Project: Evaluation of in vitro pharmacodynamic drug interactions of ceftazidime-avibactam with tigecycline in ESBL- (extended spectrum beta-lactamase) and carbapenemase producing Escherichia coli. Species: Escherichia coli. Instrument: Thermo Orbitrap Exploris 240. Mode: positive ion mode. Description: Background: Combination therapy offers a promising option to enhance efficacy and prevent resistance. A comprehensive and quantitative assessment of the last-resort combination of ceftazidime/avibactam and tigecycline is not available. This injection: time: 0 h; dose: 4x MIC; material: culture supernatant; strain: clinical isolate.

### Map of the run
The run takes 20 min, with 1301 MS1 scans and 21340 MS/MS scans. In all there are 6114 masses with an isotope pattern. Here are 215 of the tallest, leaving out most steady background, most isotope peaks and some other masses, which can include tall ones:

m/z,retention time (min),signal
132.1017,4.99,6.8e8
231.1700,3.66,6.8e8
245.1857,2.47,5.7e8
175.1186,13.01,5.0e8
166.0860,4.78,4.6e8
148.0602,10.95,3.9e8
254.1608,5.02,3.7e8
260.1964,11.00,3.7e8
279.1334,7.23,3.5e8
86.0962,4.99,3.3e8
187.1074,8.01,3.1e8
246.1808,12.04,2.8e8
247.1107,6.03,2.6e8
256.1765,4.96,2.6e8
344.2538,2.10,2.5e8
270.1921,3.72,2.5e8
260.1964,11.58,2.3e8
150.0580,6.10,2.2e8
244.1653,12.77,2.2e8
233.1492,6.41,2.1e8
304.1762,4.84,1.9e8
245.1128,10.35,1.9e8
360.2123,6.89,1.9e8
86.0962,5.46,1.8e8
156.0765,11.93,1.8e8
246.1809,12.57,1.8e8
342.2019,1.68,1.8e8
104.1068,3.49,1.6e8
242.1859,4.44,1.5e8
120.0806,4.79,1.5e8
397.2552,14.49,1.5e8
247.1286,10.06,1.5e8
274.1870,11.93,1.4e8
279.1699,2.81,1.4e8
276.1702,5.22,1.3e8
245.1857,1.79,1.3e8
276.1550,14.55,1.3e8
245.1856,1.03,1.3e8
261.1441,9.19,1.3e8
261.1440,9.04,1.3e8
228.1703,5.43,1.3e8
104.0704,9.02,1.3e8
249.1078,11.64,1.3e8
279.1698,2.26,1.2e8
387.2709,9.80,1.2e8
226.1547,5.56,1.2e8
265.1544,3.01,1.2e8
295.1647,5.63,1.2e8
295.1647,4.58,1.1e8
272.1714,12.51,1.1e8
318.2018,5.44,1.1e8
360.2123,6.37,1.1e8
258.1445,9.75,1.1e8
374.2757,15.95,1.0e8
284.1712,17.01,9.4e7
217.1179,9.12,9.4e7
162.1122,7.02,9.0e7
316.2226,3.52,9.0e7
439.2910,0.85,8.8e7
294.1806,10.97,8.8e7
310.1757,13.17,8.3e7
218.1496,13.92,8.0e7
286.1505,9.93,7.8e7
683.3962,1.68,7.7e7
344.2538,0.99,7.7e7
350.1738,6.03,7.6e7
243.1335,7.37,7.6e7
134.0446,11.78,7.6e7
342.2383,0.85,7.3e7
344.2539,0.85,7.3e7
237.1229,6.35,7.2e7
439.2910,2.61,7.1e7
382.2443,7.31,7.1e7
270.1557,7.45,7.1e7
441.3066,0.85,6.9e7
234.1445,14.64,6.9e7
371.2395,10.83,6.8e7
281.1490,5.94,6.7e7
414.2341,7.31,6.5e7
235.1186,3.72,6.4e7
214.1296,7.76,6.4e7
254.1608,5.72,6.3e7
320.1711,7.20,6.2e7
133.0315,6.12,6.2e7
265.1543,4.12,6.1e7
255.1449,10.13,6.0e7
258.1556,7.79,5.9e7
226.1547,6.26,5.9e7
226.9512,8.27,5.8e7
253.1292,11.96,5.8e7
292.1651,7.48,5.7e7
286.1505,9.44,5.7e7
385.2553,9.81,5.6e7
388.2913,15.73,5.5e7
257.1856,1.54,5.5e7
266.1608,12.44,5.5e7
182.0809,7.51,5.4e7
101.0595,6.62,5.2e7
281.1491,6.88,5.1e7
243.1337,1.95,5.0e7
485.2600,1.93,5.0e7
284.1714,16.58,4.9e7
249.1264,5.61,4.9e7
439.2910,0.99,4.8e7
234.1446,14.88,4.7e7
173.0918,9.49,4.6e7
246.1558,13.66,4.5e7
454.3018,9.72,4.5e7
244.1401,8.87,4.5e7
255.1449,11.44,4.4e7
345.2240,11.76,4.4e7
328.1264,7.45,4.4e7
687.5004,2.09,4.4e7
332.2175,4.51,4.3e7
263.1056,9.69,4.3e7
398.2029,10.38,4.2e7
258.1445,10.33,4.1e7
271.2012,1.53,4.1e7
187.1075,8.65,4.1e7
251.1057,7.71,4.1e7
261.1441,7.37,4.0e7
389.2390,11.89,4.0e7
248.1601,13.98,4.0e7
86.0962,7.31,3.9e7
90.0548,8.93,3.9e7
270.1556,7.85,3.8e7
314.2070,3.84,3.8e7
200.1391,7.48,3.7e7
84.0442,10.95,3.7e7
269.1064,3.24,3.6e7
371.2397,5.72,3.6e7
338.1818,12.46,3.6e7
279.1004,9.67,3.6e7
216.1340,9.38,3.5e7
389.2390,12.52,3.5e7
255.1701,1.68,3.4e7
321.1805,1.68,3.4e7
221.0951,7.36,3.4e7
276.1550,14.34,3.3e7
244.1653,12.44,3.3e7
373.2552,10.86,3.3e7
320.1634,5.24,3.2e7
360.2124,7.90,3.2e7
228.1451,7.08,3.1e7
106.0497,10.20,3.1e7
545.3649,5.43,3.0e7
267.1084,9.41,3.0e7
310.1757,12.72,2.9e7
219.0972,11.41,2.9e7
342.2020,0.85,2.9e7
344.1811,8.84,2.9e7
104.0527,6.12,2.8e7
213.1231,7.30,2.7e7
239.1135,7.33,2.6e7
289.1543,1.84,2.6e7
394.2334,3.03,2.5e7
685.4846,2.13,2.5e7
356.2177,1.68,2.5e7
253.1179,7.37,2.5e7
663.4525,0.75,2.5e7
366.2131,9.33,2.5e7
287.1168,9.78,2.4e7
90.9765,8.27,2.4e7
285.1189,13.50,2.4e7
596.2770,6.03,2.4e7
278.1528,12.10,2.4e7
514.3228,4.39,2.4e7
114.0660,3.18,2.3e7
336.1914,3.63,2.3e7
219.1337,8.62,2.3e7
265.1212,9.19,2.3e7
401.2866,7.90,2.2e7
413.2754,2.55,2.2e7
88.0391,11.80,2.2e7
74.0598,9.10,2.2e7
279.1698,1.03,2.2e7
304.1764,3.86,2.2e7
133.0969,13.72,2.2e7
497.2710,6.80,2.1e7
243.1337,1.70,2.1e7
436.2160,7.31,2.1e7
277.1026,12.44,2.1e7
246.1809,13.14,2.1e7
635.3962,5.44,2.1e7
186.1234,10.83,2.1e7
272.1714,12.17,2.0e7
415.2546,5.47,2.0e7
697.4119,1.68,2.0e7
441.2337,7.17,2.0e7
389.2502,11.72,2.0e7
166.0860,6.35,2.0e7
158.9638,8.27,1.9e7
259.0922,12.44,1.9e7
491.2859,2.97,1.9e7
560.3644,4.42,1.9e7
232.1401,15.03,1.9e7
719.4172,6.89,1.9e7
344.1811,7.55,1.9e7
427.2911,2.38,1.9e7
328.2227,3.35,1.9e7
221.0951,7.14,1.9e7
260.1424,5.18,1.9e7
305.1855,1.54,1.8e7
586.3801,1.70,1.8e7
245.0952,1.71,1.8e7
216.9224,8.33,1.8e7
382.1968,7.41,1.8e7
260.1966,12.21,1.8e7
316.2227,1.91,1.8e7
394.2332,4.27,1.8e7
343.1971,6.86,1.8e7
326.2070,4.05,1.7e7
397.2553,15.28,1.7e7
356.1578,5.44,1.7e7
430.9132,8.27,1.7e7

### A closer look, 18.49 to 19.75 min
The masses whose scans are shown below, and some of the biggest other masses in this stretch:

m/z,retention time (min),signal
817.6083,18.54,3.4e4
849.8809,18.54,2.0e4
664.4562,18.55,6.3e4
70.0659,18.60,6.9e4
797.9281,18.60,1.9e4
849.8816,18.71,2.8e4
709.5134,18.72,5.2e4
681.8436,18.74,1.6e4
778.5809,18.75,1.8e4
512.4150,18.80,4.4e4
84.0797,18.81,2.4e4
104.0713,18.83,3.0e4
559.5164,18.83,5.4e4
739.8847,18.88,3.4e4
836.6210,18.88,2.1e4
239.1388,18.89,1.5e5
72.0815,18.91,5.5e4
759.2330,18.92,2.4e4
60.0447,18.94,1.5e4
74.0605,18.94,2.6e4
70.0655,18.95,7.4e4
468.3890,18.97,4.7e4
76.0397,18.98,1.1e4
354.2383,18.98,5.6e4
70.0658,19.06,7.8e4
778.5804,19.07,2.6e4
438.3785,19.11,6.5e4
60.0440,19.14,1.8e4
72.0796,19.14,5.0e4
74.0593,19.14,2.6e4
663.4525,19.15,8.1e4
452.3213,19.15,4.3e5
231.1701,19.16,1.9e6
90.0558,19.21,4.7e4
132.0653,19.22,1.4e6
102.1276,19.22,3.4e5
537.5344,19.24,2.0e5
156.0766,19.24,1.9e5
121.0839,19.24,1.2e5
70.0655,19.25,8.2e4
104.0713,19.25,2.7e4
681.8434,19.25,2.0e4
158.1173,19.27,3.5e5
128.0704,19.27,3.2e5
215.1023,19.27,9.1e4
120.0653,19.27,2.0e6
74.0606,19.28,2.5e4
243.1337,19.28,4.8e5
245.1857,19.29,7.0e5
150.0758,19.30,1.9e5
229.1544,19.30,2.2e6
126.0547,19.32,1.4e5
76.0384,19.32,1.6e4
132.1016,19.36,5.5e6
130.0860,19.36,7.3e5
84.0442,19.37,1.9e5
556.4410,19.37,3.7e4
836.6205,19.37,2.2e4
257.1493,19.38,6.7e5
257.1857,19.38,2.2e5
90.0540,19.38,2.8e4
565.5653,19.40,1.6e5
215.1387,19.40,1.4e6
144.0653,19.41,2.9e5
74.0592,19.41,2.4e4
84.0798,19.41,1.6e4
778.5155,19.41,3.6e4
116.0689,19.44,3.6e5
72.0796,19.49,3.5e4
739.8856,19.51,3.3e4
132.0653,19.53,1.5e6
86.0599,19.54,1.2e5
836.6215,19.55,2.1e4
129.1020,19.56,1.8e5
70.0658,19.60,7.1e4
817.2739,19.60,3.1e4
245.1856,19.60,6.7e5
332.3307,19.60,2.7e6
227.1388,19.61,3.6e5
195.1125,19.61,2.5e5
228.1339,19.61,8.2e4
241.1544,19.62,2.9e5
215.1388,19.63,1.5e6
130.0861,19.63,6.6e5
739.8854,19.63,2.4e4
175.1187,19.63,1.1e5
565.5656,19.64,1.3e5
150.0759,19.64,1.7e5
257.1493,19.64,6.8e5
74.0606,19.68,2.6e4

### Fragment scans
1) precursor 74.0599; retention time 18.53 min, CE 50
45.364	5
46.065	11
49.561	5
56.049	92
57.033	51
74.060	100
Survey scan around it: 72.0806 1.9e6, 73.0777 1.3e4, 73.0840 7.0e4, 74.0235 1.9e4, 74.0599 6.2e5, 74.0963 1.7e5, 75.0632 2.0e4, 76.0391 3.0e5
C3H8NO+; most likely C3H7NO as [M+H]+. No structure assigned.
Peak assignments:
  46.065 = C2H8N+ (CO lost)
  56.049 = C3H6N+ (H2O lost)
  57.033 = C3H5O+ (NH3 lost)
  74.060 = precursor
Chance of each structure for C3H7NO [M+H]+:
  Aminoacetone, CC(=O)CN 0.39
  Propanamide, CCC(N)=O 0.09
  2-aminoprop-2-en-1-ol, C=C(N)CO 0.03
  other 0.49

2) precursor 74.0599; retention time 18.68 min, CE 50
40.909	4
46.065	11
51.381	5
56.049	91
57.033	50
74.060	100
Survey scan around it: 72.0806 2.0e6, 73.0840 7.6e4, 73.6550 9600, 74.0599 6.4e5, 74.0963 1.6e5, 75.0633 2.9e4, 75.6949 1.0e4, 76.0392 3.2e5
C3H8NO+; most likely C3H7NO as [M+H]+. No structure assigned.
Peak assignments:
  46.065 = C2H8N+ (CO lost)
  56.049 = C3H6N+ (H2O lost)
  57.033 = C3H5O+ (NH3 lost)
  74.060 = precursor
Chance of each structure for C3H7NO [M+H]+:
  Aminoacetone, CC(=O)CN 0.39
  Propanamide, CCC(N)=O 0.09
  2-aminoprop-2-en-1-ol, C=C(N)CO 0.03
  other 0.49

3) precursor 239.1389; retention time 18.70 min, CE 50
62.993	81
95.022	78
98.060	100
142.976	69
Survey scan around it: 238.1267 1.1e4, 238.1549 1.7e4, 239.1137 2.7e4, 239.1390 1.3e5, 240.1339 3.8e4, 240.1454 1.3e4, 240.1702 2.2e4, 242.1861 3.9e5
Composition C12H19N2O3+; not identified further. A better scan would help confirm this. Much of the strong signal is not assigned to this ion.

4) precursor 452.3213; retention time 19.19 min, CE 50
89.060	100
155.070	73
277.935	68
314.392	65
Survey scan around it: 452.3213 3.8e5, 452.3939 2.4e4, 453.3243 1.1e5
[M+NH4]+ of C22H42O8; best candidate, uncertain: Bis[2-(2-butoxyethoxy)ethyl] hexandioate, CCCCOCCOCCOC(=O)CCCCC(=O)OCCOCCOCCCC. A better scan would help confirm this.
Peak assignments:
  89.060 = C4H9O2+
  155.070 = C8H11O3+
Chance of each structure for C22H42O8 [M+NH4]+:
  Bis[2-(2-butoxyethoxy)ethyl] hexandioate, CCCCOCCOCCOC(=O)CCCCC(=O)OCCOCCOCCCC 0.62
  bis[2-[2-(2-methylpropoxy)ethoxy]ethyl] hexanedioate, CC(C)COCCOCCOC(=O)CCCCC(=O)OCCOCCOCC(C)C 0.06
  bis[2-(2-butoxyethoxy)ethyl] 2-propylpropanedioate, CCCCOCCOCCOC(=O)C(CCC)C(=O)OCCOCCOCCCC 0.03
  other 0.29

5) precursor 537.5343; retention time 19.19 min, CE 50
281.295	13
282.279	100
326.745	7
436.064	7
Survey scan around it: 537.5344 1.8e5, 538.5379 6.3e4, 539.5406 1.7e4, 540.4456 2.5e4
[M+H]+ of C34H68N2O2; a weak lead is N-[2-(hexadecanoylamino)ethyl]hexadecanamide, CCCCCCCCCCCCCCCC(=O)NCCNC(=O)CCCCCCCCCCCCCCC or something close to it. Likely class: Fatty Acyls.
Peak assignments:
  281.295 = C18H37N2+
  282.279 = C18H36NO+

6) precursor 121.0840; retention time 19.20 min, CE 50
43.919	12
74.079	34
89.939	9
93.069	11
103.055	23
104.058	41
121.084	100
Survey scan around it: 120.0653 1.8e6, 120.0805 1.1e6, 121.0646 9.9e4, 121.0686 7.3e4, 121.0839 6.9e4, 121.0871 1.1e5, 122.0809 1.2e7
Composition C8H10N+; not identified further. The selected precursor is its M+1 isotope peak. The spectrum may be mixed.

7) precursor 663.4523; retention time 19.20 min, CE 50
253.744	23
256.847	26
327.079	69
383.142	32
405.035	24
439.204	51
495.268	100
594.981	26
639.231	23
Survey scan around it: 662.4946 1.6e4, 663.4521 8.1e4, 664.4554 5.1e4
Composition C42H64O4P+; not identified further. A better scan would help confirm this.

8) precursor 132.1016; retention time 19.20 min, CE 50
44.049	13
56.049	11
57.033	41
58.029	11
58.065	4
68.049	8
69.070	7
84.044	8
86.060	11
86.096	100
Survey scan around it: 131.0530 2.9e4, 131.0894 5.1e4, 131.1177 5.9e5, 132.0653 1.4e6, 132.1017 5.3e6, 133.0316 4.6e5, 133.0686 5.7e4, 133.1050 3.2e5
Likely Leucine, CC(C)CC(N)C(=O)O or a close isomer (C6H13NO2, [M+H]+). Likely class: Carboxylic acids and derivatives.
Peak assignments:
  44.049 = C2H6N+ (C4H8O2 lost)
  56.049 = C3H6N+ (C3H8O2 lost)
  57.033 = C3H5O+ (C3H9NO lost)
  58.029 = C2H4NO+ (C4H10O lost)
  58.065 = C3H8N+ (C3H6O2 lost)
  68.049 = C4H6N+
  69.070 = C5H9+ (CH5NO2 lost)
  84.044 = C4H6NO+
  86.060 = C4H8NO+ (C2H6O lost)
  86.096 = C5H12N+ (CH2O2 lost)

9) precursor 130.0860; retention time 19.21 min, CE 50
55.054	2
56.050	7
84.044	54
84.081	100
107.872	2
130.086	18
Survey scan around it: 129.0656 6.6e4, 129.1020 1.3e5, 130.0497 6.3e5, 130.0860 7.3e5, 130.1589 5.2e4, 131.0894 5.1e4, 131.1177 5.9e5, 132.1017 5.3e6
[M+H]+ of C6H11NO2; best candidate, uncertain: Pipecolic acid, O=C(O)C1CCCCN1. Likely class: Carboxylic acids and derivatives.
Peak assignments:
  56.050 = C3H6N+ (C3H6O2 lost)
  84.044 = C4H6NO+ (C2H6O lost)
  84.081 = C5H10N+ (CH2O2 lost)
  130.086 = precursor
Chance of each structure for C6H11NO2 [M+H]+:
  Pipecolic acid, O=C(O)C1CCCCN1 0.70
  other 0.30

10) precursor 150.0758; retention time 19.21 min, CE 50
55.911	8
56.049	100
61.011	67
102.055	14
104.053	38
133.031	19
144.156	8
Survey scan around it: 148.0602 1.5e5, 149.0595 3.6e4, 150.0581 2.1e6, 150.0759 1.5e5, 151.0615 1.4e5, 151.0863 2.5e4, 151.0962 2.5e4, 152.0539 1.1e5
C5H12NO4+; most likely C5H11NO4 as [M+H]+. No structure assigned. Much of the strong signal is not assigned to this ion. The spectrum may be mixed.

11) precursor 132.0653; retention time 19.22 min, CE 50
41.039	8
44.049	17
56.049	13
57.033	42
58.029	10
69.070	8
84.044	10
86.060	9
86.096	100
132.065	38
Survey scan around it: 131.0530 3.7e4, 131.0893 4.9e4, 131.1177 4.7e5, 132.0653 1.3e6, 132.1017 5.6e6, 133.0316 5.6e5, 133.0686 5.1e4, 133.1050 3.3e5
Composition C5H10NO3+; not identified further. The spectrum may be mixed.

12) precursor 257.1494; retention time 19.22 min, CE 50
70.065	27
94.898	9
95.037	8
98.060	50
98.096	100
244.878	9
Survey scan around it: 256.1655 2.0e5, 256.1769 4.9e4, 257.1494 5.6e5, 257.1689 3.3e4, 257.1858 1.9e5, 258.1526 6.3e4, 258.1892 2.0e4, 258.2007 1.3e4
C12H21N2O4+; most likely C12H20N2O4 as [M+H]+. No structure assigned. Likely class: Carboxylic acids and derivatives.
Peak assignments:
  70.065 = C4H8N+
  98.060 = C5H8NO+
  98.096 = C6H12N+
Chance of each structure for C12H20N2O4 [M+H]+:
  CCC(C)C(NC(=O)CN1CCCC1=O)C(=O)O 0.10
  CC(C)CC(NC(=O)C1CCCN1C=O)C(=O)O (in silico) 0.06
  CCC(C)C(NC(=O)C1CCCN1C=O)C(=O)O (in silico) 0.05
  CC(C)CC(NC(=O)CN1CCCC1=O)C(=O)O 0.03
  other 0.76

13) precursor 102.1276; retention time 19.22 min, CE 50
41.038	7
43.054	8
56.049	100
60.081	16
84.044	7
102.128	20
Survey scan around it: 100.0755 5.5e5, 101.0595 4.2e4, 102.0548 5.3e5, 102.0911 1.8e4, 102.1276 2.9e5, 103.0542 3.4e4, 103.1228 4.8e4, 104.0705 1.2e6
C6H16N+; most likely C6H15N as [M+H]+. No structure assigned. The spectrum may be mixed.

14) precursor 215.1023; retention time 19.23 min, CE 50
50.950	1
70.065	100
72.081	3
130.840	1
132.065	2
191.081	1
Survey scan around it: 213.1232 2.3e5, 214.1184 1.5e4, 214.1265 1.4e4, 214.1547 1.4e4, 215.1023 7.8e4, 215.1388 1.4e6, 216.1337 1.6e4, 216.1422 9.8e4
C9H15N2O4+; most likely C9H14N2O4 as [M+H]+. No structure assigned. Likely class: Carboxylic acids and derivatives. The spectrum may be mixed.
Peak assignments:
  70.065 = C4H8N+

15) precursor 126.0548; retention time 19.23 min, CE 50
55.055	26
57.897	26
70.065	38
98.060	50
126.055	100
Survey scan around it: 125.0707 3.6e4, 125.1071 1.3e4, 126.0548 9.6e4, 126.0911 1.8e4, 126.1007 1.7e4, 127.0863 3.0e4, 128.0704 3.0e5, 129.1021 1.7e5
C6H8NO2+; most likely C6H7NO2 as [M+H]+. No structure assigned.
Peak assignments:
  70.065 = C4H8N+ (C2O2 lost)
  98.060 = C5H8NO+ (CO lost)
  126.055 = precursor
Chance of each structure for C6H7NO2 [M+H]+:
  2,3-dihydropyridin-6-yl formate, O=COC1=NCCC=C1 0.20
  5-[(E)-prop-1-enyl]-1,2-oxazol-3-one, CC=Cc1cc(=O)[nH]o1 0.08
  3-azabicyclo[3.2.0]heptane-2,4-dione, O=C1NC(=O)C2CCC12 0.06
  other 0.66

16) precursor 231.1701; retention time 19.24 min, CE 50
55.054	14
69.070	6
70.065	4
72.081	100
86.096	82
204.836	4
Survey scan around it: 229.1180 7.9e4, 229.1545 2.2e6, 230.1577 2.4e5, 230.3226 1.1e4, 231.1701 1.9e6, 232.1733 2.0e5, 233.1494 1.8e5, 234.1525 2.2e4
[M+H]+ of C11H22N2O3; a weak lead is ValylIsoleucine, CCC(C)C(NC(=O)C(N)C(C)C)C(=O)O or something close to it. Likely class: Carboxylic acids and derivatives.
Peak assignments:
  55.054 = C4H7+
  69.070 = C5H9+
  70.065 = C4H8N+
  72.081 = C4H10N+
  86.096 = C5H12N+

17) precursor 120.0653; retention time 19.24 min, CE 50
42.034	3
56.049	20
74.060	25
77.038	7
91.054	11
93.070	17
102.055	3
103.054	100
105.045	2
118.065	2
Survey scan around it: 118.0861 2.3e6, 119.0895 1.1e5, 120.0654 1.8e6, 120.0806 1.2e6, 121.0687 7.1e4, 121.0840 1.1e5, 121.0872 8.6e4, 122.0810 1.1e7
Composition C4H10NO3+; not identified further.

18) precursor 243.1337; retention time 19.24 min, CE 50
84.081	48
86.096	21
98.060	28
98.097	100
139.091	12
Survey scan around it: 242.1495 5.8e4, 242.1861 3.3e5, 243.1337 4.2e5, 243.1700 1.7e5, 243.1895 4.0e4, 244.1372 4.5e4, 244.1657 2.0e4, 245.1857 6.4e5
Ion formula probably C11H19N2O4+.
Peak assignments:
  84.081 = C5H10N+
  86.096 = C5H12N+
  98.060 = C5H8NO+
  98.097 = C6H12N+

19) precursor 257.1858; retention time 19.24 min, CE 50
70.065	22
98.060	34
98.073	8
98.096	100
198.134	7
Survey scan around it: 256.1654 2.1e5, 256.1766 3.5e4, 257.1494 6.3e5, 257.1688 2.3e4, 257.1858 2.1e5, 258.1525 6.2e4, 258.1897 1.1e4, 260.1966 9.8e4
Ion formula probably C13H25N2O3+. The spectrum may be mixed.
Peak assignments:
  70.065 = C4H8N+
  98.060 = C5H8NO+
  98.096 = C6H12N+

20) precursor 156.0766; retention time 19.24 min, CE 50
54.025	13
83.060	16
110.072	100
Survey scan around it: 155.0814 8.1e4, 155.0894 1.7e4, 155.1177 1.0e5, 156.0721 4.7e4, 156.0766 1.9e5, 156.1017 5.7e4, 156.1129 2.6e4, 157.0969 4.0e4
C6H10N3O2+; most likely C6H9N3O2 as [M+H]+. No structure assigned.
Peak assignments:
  83.060 = C4H7N2+ (C2H3NO2 lost)
  110.072 = C5H8N3+ (CH2O2 lost)
Chance of each structure for C6H9N3O2 [M+H]+:
  histidine, NC(Cc1c[nH]cn1)C(=O)O 0.37
  2-(3-amino-1H-pyrazol-5-yl)ethyl formate, Nc1cc(CCOC=O)[nH]n1 0.03
  other 0.60

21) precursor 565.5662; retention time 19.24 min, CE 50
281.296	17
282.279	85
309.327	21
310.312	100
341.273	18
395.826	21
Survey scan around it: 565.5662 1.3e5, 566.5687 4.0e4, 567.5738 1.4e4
Composition C36H73N2O2+; not identified further. A better scan would help confirm this.

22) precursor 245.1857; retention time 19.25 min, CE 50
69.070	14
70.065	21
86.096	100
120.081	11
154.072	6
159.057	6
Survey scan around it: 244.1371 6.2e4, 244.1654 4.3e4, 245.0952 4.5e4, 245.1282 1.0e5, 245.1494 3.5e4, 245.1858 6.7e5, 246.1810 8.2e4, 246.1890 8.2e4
[M+H]+ of C12H24N2O3; a weak lead is H-Leu-Ile-OH, CCC(C)C(NC(=O)C(N)CC(C)C)C(=O)O or something close to it. Likely class: Carboxylic acids and derivatives.
Peak assignments:
  69.070 = C5H9+
  70.065 = C4H8N+
  86.096 = C5H12N+
  120.081 = C8H10N+

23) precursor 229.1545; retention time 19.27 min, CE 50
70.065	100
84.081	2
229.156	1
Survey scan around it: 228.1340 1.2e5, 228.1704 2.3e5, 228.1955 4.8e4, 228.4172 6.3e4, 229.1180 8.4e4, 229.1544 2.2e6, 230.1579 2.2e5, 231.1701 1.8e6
Ion formula probably C11H21N2O3+.
Peak assignments:
  70.065 = C4H8N+
  229.156 = precursor
Chance of each structure for C11H20N2O3 [M+H]+:
  Pro-ile, CCC(C)C(NC(=O)C1CCCN1)C(=O)O 0.11
  other 0.89

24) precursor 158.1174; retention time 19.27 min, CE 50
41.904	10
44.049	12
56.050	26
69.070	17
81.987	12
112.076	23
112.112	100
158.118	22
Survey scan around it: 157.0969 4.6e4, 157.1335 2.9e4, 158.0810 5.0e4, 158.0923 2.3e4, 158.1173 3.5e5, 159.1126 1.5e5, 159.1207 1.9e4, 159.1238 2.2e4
C8H16NO2+; most likely C8H15NO2 as [M+H]+. No structure assigned. Likely class: Carboxylic acids and derivatives.
Peak assignments:
  44.049 = C2H6N+
  56.050 = C3H6N+
  69.070 = C5H9+ (C3H7NO2 lost)
  112.076 = C6H10NO+ (C2H6O lost)
  112.112 = C7H14N+ (CH2O2 lost)
  158.118 = precursor
Chance of each structure for C8H15NO2 [M+H]+:
  2-(ethenylamino)-4-methylpentanoic acid, C=CNC(CC(C)C)C(=O)O 0.18
  2-methyl-4-(2-methylpropyl)-1,3-oxazolidin-5-one, CC(C)CC1NC(C)OC1=O 0.09
  2-(pentylideneamino)propanoic acid, CCCCC=NC(C)C(=O)O 0.06
  C=CNC(C(=O)O)C(C)CC (in silico) 0.05
  other 0.62

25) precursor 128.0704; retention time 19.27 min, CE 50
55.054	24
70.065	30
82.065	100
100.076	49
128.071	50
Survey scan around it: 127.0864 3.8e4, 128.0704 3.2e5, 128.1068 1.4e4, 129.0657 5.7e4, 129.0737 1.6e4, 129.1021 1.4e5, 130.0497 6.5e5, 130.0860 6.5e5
C6H10NO2+; most likely C6H9NO2 as [M+H]+. No structure assigned.
Peak assignments:
  55.054 = C4H7+ (C2H3NO2 lost)
  70.065 = C4H8N+ (C2H2O2 lost)
  82.065 = C5H8N+ (CH2O2 lost)
  100.076 = C5H10NO+ (CO lost)
  128.071 = precursor

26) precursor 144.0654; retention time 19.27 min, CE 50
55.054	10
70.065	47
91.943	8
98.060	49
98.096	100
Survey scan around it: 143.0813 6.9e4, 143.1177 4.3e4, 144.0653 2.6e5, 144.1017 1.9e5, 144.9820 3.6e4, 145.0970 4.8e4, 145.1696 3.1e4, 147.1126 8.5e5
C6H10NO3+; most likely C6H9NO3 as [M+H]+. No structure assigned.
Peak assignments:
  55.054 = C4H7+ (C2H3NO3 lost)
  70.065 = C4H8N+ (C2H2O3 lost)
  98.060 = C5H8NO+ (CH2O2 lost)

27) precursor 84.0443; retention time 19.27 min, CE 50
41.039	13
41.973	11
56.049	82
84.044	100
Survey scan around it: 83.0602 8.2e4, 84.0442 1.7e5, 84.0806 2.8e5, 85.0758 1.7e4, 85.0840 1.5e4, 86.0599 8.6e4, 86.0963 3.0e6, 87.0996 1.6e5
C4H6NO+; most likely C4H5NO as [M+H]+. No structure assigned. The spectrum may be mixed.
Peak assignments:
  41.039 = C3H5+ (HNCO lost)
  56.049 = C3H6N+ (CO lost)
  84.044 = precursor

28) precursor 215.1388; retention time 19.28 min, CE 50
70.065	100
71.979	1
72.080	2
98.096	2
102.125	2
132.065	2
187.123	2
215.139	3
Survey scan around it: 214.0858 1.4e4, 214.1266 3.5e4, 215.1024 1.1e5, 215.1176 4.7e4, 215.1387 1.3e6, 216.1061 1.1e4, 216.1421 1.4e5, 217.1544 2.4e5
Likely H-Pro-Val-OH, CC(C)C(NC(=O)C1CCCN1)C(=O)O or a close isomer (C10H18N2O3, [M+H]+). Likely class: Carboxylic acids and derivatives.
Peak assignments:
  70.065 = C4H8N+
  215.139 = precursor

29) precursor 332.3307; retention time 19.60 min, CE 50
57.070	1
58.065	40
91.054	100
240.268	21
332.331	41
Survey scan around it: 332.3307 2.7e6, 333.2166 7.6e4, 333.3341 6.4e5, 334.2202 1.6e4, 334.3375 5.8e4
Benzyl-dimethyl-tetradecylammonium, CCCCCCCCCCCCCC[N+](C)(C)Cc1ccccc1 or a close isomer (C23H42N, [M]+). Likely class: Benzene and substituted derivatives.
Peak assignments:
  58.065 = C3H8N+
  91.054 = C7H7+
  240.268 = C16H34N+ (C7H8 lost)
  332.331 = precursor

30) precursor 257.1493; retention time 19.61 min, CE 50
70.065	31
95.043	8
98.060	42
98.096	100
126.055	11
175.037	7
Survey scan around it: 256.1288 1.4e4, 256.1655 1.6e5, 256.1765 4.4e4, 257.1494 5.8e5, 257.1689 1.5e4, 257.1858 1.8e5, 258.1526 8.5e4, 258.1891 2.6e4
C12H21N2O4+; most likely C12H20N2O4 as [M+H]+. No structure assigned. Likely class: Carboxylic acids and derivatives.
Peak assignments:
  70.065 = C4H8N+
  98.060 = C5H8NO+
  98.096 = C6H12N+
  126.055 = C6H8NO2+
Chance of each structure for C12H20N2O4 [M+H]+:
  CCC(C)C(NC(=O)CN1CCCC1=O)C(=O)O 0.10
  CC(C)CC(NC(=O)C1CCCN1C=O)C(=O)O (in silico) 0.06
  CCC(C)C(NC(=O)C1CCCN1C=O)C(=O)O (in silico) 0.05
  CC(C)CC(NC(=O)CN1CCCC1=O)C(=O)O 0.03
  other 0.76

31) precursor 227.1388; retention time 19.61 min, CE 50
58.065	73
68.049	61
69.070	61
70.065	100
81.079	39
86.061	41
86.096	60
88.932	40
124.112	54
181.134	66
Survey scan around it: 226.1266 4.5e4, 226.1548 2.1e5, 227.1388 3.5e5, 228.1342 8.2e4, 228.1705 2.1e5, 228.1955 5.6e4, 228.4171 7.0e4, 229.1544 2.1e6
C11H19N2O3+; most likely C11H18N2O3 as [M+H]+. No structure assigned. Likely class: Carboxylic acids and derivatives.
Peak assignments:
  58.065 = C3H8N+
  68.049 = C4H6N+
  69.070 = C5H9+
  70.065 = C4H8N+
  86.061 = C4H8NO+
  86.096 = C5H12N+
  124.112 = C8H14N+
  181.134 = C10H17N2O+ (CH2O2 lost)
Chance of each structure for C11H18N2O3 [M+H]+:
  CC(C)CC1NC(=O)C2C(O)CCN2C1=O 0.20
  cyclo(2-Hydroxy-Pro-Leu), CC(C)CC1NC(=O)C2(O)CCCN2C1=O 0.13
  CCC(C)C1NC(=O)C2C(O)CCN2C1=O 0.12
  Staphyloamide A, CCC(C)C1NC(=O)C2(O)CCCN2C1=O 0.04
  CCC(C)C1NC(=O)C2CCC(O)N2C1=O 0.04
  other 0.47

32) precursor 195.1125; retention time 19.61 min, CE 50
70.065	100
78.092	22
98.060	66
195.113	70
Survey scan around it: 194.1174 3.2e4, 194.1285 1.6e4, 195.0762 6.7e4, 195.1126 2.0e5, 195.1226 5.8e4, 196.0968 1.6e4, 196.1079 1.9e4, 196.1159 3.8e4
Composition C10H15N2O2+; not identified further.
Peak assignments:
  70.065 = C4H8N+
  98.060 = C5H8NO+ (C5H7NO lost)
  195.113 = precursor

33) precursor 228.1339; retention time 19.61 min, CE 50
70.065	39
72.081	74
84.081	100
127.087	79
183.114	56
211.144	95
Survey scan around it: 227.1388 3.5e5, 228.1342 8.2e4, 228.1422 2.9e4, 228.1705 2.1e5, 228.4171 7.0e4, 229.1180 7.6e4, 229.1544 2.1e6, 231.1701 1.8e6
Composition C10H18N3O3+; not identified further. This ion alone may not settle the call.
Peak assignments:
  70.065 = C4H8N+
  72.081 = C4H10N+
  84.081 = C5H10N+
  127.087 = C6H11N2O+

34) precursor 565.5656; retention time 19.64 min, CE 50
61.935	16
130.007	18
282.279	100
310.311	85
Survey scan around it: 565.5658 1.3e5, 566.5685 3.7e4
Composition C36H73N2O2+; not identified further.
Peak assignments:
  282.279 = C18H36NO+
  310.311 = C20H40NO+
Chance of each structure for C36H72N2O2 [M+H]+:
  N-[2-(hexadecanoylamino)ethyl]octadecanamide, CCCCCCCCCCCCCCCCCC(=O)NCCNC(=O)CCCCCCCCCCCCCCC 0.28
  N-[4-(hexadecanoylamino)butyl]hexadecanamide, CCCCCCCCCCCCCCCC(=O)NCCCCNC(=O)CCCCCCCCCCCCCCC 0.04
  other 0.68

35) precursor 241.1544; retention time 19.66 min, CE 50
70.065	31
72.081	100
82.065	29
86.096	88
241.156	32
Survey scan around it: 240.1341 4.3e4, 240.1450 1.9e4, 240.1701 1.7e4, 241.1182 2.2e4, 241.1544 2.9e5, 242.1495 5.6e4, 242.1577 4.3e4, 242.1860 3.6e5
Composition C12H21N2O3+; not identified further. Likely class: Carboxylic acids and derivatives.
Peak assignments:
  70.065 = C4H8N+
  72.081 = C4H10N+
  82.065 = C5H8N+
  86.096 = C5H12N+
  241.156 = precursor

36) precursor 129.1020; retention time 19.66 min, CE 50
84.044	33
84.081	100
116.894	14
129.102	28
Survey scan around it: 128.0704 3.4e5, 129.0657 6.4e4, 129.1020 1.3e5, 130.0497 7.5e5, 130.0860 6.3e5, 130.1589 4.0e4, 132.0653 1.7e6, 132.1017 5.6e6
C6H13N2O+; most likely C6H12N2O as [M+H]+. No structure assigned. Likely class: Carboxylic acids and derivatives.
Peak assignments:
  84.044 = C4H6NO+ (C2H7N lost)
  84.081 = C5H10N+ (CH3NO lost)
  129.102 = precursor
Chance of each structure for C6H12N2O [M+H]+:
  NC1CCCCNC1=O 0.18
  other 0.82

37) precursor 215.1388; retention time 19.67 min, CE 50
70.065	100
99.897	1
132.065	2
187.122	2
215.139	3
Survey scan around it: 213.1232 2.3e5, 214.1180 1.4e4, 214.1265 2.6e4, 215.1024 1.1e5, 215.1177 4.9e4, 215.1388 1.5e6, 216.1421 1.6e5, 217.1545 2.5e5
C10H19N2O3+; most likely C10H18N2O3 as [M+H]+. No structure assigned. Likely class: Carboxylic acids and derivatives.
Peak assignments:
  70.065 = C4H8N+
  215.139 = precursor
Chance of each structure for C10H18N2O3 [M+H]+:
  H-Pro-Val-OH, CC(C)C(NC(=O)C1CCCN1)C(=O)O 0.23
  Valylproline, CC(C)C(N)C(=O)N1CCCC1C(=O)O 0.03
  other 0.74

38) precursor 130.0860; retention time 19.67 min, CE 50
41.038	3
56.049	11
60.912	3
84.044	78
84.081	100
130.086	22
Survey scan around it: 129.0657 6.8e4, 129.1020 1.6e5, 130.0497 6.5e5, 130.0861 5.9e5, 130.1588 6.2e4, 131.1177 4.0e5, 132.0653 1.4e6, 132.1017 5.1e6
[M+H]+ of C6H11NO2; best candidate, uncertain: Pipecolic acid, O=C(O)C1CCCCN1. Likely class: Carboxylic acids and derivatives. The spectrum may be mixed.
Peak assignments:
  56.049 = C3H6N+ (C3H6O2 lost)
  84.044 = C4H6NO+ (C2H6O lost)
  84.081 = C5H10N+ (CH2O2 lost)
  130.086 = precursor
Chance of each structure for C6H11NO2 [M+H]+:
  Pipecolic acid, O=C(O)C1CCCCN1 0.70
  other 0.30

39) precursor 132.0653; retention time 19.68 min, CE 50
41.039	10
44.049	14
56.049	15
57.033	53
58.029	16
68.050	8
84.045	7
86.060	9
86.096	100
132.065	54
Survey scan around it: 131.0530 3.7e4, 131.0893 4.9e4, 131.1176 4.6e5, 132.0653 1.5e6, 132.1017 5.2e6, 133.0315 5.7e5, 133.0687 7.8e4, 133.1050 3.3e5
Composition C5H10NO3+; not identified further. The spectrum may be mixed.

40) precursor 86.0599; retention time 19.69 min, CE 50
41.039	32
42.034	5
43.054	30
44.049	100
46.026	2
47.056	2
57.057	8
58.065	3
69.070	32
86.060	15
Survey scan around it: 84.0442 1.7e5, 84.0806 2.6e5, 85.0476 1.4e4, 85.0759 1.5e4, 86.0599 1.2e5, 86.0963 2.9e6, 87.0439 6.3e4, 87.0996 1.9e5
C4H8NO+; most likely C4H7NO as [M+H]+. No structure assigned. The spectrum may be mixed.
Peak assignments:
  41.039 = C3H5+ (CH3NO lost)
  42.034 = C2H4N+ (C2H4O lost)
  43.054 = C3H7+ (HNCO lost)
  44.049 = C2H6N+ (C2H2O lost)
  86.060 = precursor
Chance of each structure for C4H7NO [M+H]+:
  pyrrolidin-3-one, O=C1CCNC1 0.10
  2-methylazetidin-3-one, CC1NCC1=O 0.03
  other 0.87

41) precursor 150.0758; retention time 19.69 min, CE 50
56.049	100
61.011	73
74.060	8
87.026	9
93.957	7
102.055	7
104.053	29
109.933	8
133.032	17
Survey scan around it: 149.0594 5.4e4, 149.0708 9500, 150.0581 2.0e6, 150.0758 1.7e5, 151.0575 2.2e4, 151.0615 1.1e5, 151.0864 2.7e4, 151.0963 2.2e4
C5H12NO4+; most likely C5H11NO4 as [M+H]+. No structure assigned. Much of the strong signal is not assigned to this ion. The spectrum may be mixed.

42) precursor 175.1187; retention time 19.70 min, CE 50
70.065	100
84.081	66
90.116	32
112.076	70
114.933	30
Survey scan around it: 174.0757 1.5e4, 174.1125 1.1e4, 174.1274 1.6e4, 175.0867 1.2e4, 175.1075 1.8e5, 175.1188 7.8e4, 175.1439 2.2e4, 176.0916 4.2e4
[M+H]+ of C6H14N4O2; a weak lead is Arginine, NC(N)=NCCCC(N)C(=O)O or something close to it. The spectrum may be mixed.
Peak assignments:
  70.065 = C4H8N+
  84.081 = C5H10N+ (CH5N3O2 lost)
Chance of each structure for C6H14N4O2 [M+H]+:
  Arginine, NC(N)=NCCCC(N)C(=O)O 0.43
  other 0.57

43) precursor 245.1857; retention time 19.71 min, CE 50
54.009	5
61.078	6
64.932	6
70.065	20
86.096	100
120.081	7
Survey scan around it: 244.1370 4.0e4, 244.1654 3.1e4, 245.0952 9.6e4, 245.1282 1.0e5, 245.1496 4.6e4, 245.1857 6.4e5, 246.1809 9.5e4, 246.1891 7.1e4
[M+H]+ of C12H24N2O3; a weak lead is H-Leu-Ile-OH, CCC(C)C(NC(=O)C(N)CC(C)C)C(=O)O or something close to it. Likely class: Carboxylic acids and derivatives.
Peak assignments:
  70.065 = C4H8N+
  86.096 = C5H12N+
  120.081 = C8H10N+

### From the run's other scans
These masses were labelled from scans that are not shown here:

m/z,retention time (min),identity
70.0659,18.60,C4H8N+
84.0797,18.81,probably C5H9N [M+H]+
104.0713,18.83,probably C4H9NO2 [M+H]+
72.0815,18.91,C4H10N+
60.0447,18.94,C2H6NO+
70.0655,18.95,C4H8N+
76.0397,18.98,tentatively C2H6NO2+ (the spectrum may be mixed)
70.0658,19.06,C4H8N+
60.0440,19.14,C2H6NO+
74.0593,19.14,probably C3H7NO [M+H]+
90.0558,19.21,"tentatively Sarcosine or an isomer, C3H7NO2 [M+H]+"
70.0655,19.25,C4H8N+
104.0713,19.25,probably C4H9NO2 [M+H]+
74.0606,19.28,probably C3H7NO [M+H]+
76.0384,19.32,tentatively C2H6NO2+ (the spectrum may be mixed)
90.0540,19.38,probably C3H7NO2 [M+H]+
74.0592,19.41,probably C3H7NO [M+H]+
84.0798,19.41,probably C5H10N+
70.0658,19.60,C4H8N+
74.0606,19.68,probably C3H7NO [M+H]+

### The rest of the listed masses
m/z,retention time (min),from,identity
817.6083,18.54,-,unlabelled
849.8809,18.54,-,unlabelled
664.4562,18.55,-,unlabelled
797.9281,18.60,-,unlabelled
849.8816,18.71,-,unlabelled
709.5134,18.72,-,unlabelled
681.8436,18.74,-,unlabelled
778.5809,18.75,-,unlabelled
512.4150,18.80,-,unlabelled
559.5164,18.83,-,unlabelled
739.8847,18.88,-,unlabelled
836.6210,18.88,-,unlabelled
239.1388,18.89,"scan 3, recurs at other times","probably C12H19N2O3+ (the spectrum may be mixed) (perhaps background, or a peak's tail)"
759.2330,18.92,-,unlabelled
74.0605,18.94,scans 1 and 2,probably C3H7NO [M+H]+
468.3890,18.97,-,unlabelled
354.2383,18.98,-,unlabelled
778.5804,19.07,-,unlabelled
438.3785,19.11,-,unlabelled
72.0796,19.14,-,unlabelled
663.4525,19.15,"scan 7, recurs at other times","probably C42H64O4P+ (perhaps background, or a peak's tail)"
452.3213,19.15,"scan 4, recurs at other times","tentatively Bis[2-(2-butoxyethoxy)ethyl] hexandioate, C22H42O8 [M+NH4]+, usually a lab contaminant (perhaps background, or a peak's tail)"
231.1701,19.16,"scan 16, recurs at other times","tentatively ValylIsoleucine or an isomer, C11H22N2O3 [M+H]+ (perhaps background, or a peak's tail)"
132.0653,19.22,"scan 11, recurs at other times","probably C5H10NO3+ (the spectrum may be mixed) (perhaps background, or a peak's tail)"
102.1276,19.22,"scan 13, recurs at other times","probably C6H15N [M+H]+ (the spectrum may be mixed) (perhaps background, or a peak's tail)"
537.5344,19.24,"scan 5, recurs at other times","tentatively N-[2-(hexadecanoylamino)ethyl]hexadecanamide or an isomer, C34H68N2O2 [M+H]+, usually a lab contaminant (perhaps background, or a peak's tail)"
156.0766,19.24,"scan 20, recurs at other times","probably C6H9N3O2 [M+H]+ (perhaps background, or a peak's tail)"
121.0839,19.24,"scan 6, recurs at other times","perhaps an isotope peak of C8H10N+ (perhaps background, or a peak's tail)"
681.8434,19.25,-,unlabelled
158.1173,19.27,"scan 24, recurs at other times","probably C8H15NO2 [M+H]+ (perhaps background, or a peak's tail)"
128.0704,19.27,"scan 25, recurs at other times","probably C6H9NO2 [M+H]+ (perhaps background, or a peak's tail)"
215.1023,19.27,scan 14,probably C9H14N2O4 [M+H]+ (the spectrum may be mixed)
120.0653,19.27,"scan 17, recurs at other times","probably C4H10NO3+ (perhaps background, or a peak's tail)"
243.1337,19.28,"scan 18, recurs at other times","tentatively C11H19N2O4+ (perhaps background, or a peak's tail)"
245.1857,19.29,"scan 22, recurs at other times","tentatively H-Leu-Ile-OH or an isomer, C12H24N2O3 [M+H]+ (perhaps background, or a peak's tail)"
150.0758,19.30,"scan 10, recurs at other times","probably C5H11NO4 [M+H]+ (the spectrum may be mixed) (perhaps background, or a peak's tail)"
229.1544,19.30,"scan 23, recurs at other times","tentatively C11H21N2O3+ (perhaps background, or a peak's tail)"
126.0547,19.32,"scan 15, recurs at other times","probably C6H7NO2 [M+H]+ (perhaps background, or a peak's tail)"
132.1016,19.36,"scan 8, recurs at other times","likely Leucine or an isomer, C6H13NO2 [M+H]+ (perhaps background, or a peak's tail)"
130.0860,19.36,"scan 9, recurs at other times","tentatively Pipecolic acid, C6H11NO2 [M+H]+ (perhaps background, or a peak's tail)"
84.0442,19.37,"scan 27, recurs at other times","probably C4H5NO [M+H]+ (the spectrum may be mixed) (perhaps background, or a peak's tail)"
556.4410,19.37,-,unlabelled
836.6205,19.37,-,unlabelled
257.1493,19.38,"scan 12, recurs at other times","probably C12H20N2O4 [M+H]+ (perhaps background, or a peak's tail)"
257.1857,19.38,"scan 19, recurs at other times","tentatively C13H25N2O3+ (the spectrum may be mixed) (perhaps background, or a peak's tail)"
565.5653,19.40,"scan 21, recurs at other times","probably C36H73N2O2+ (perhaps background, or a peak's tail)"
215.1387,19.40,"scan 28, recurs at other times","likely H-Pro-Val-OH or an isomer, C10H18N2O3 [M+H]+ (perhaps background, or a peak's tail)"
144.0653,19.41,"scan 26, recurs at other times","probably C6H9NO3 [M+H]+ (perhaps background, or a peak's tail)"
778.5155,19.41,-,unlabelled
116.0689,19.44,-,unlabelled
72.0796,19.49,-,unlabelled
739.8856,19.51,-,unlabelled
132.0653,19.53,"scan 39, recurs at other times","probably C5H10NO3+ (the spectrum may be mixed) (perhaps background, or a peak's tail)"
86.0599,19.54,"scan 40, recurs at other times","probably C4H7NO [M+H]+ (the spectrum may be mixed) (perhaps background, or a peak's tail)"
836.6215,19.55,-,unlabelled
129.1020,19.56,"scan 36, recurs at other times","probably C6H12N2O [M+H]+ (perhaps background, or a peak's tail)"
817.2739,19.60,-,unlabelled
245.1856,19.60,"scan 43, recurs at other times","tentatively H-Leu-Ile-OH or an isomer, C12H24N2O3 [M+H]+ (perhaps background, or a peak's tail)"
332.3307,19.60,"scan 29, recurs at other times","Benzyl-dimethyl-tetradecylammonium or an isomer, C23H42N [M]+, usually a lab contaminant (perhaps background, or a peak's tail)"
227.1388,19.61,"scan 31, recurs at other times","probably C11H18N2O3 [M+H]+ (perhaps background, or a peak's tail)"
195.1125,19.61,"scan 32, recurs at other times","C10H15N2O2+ (perhaps background, or a peak's tail)"
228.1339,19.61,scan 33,probably C10H18N3O3+
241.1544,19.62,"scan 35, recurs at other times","C12H21N2O3+ (perhaps background, or a peak's tail)"
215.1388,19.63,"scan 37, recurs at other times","probably C10H18N2O3 [M+H]+ (perhaps background, or a peak's tail)"
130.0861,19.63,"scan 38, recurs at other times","tentatively Pipecolic acid, C6H11NO2 [M+H]+ (the spectrum may be mixed) (perhaps background, or a peak's tail)"
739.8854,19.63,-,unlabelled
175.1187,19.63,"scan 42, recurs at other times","tentatively Arginine or an isomer, C6H14N4O2 [M+H]+ (the spectrum may be mixed) (perhaps background, or a peak's tail)"
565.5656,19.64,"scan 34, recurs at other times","C36H73N2O2+ (perhaps background, or a peak's tail)"
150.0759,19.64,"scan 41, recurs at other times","probably C5H11NO4 [M+H]+ (the spectrum may be mixed) (perhaps background, or a peak's tail)"
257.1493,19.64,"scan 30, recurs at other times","probably C12H20N2O4 [M+H]+ (perhaps background, or a peak's tail)"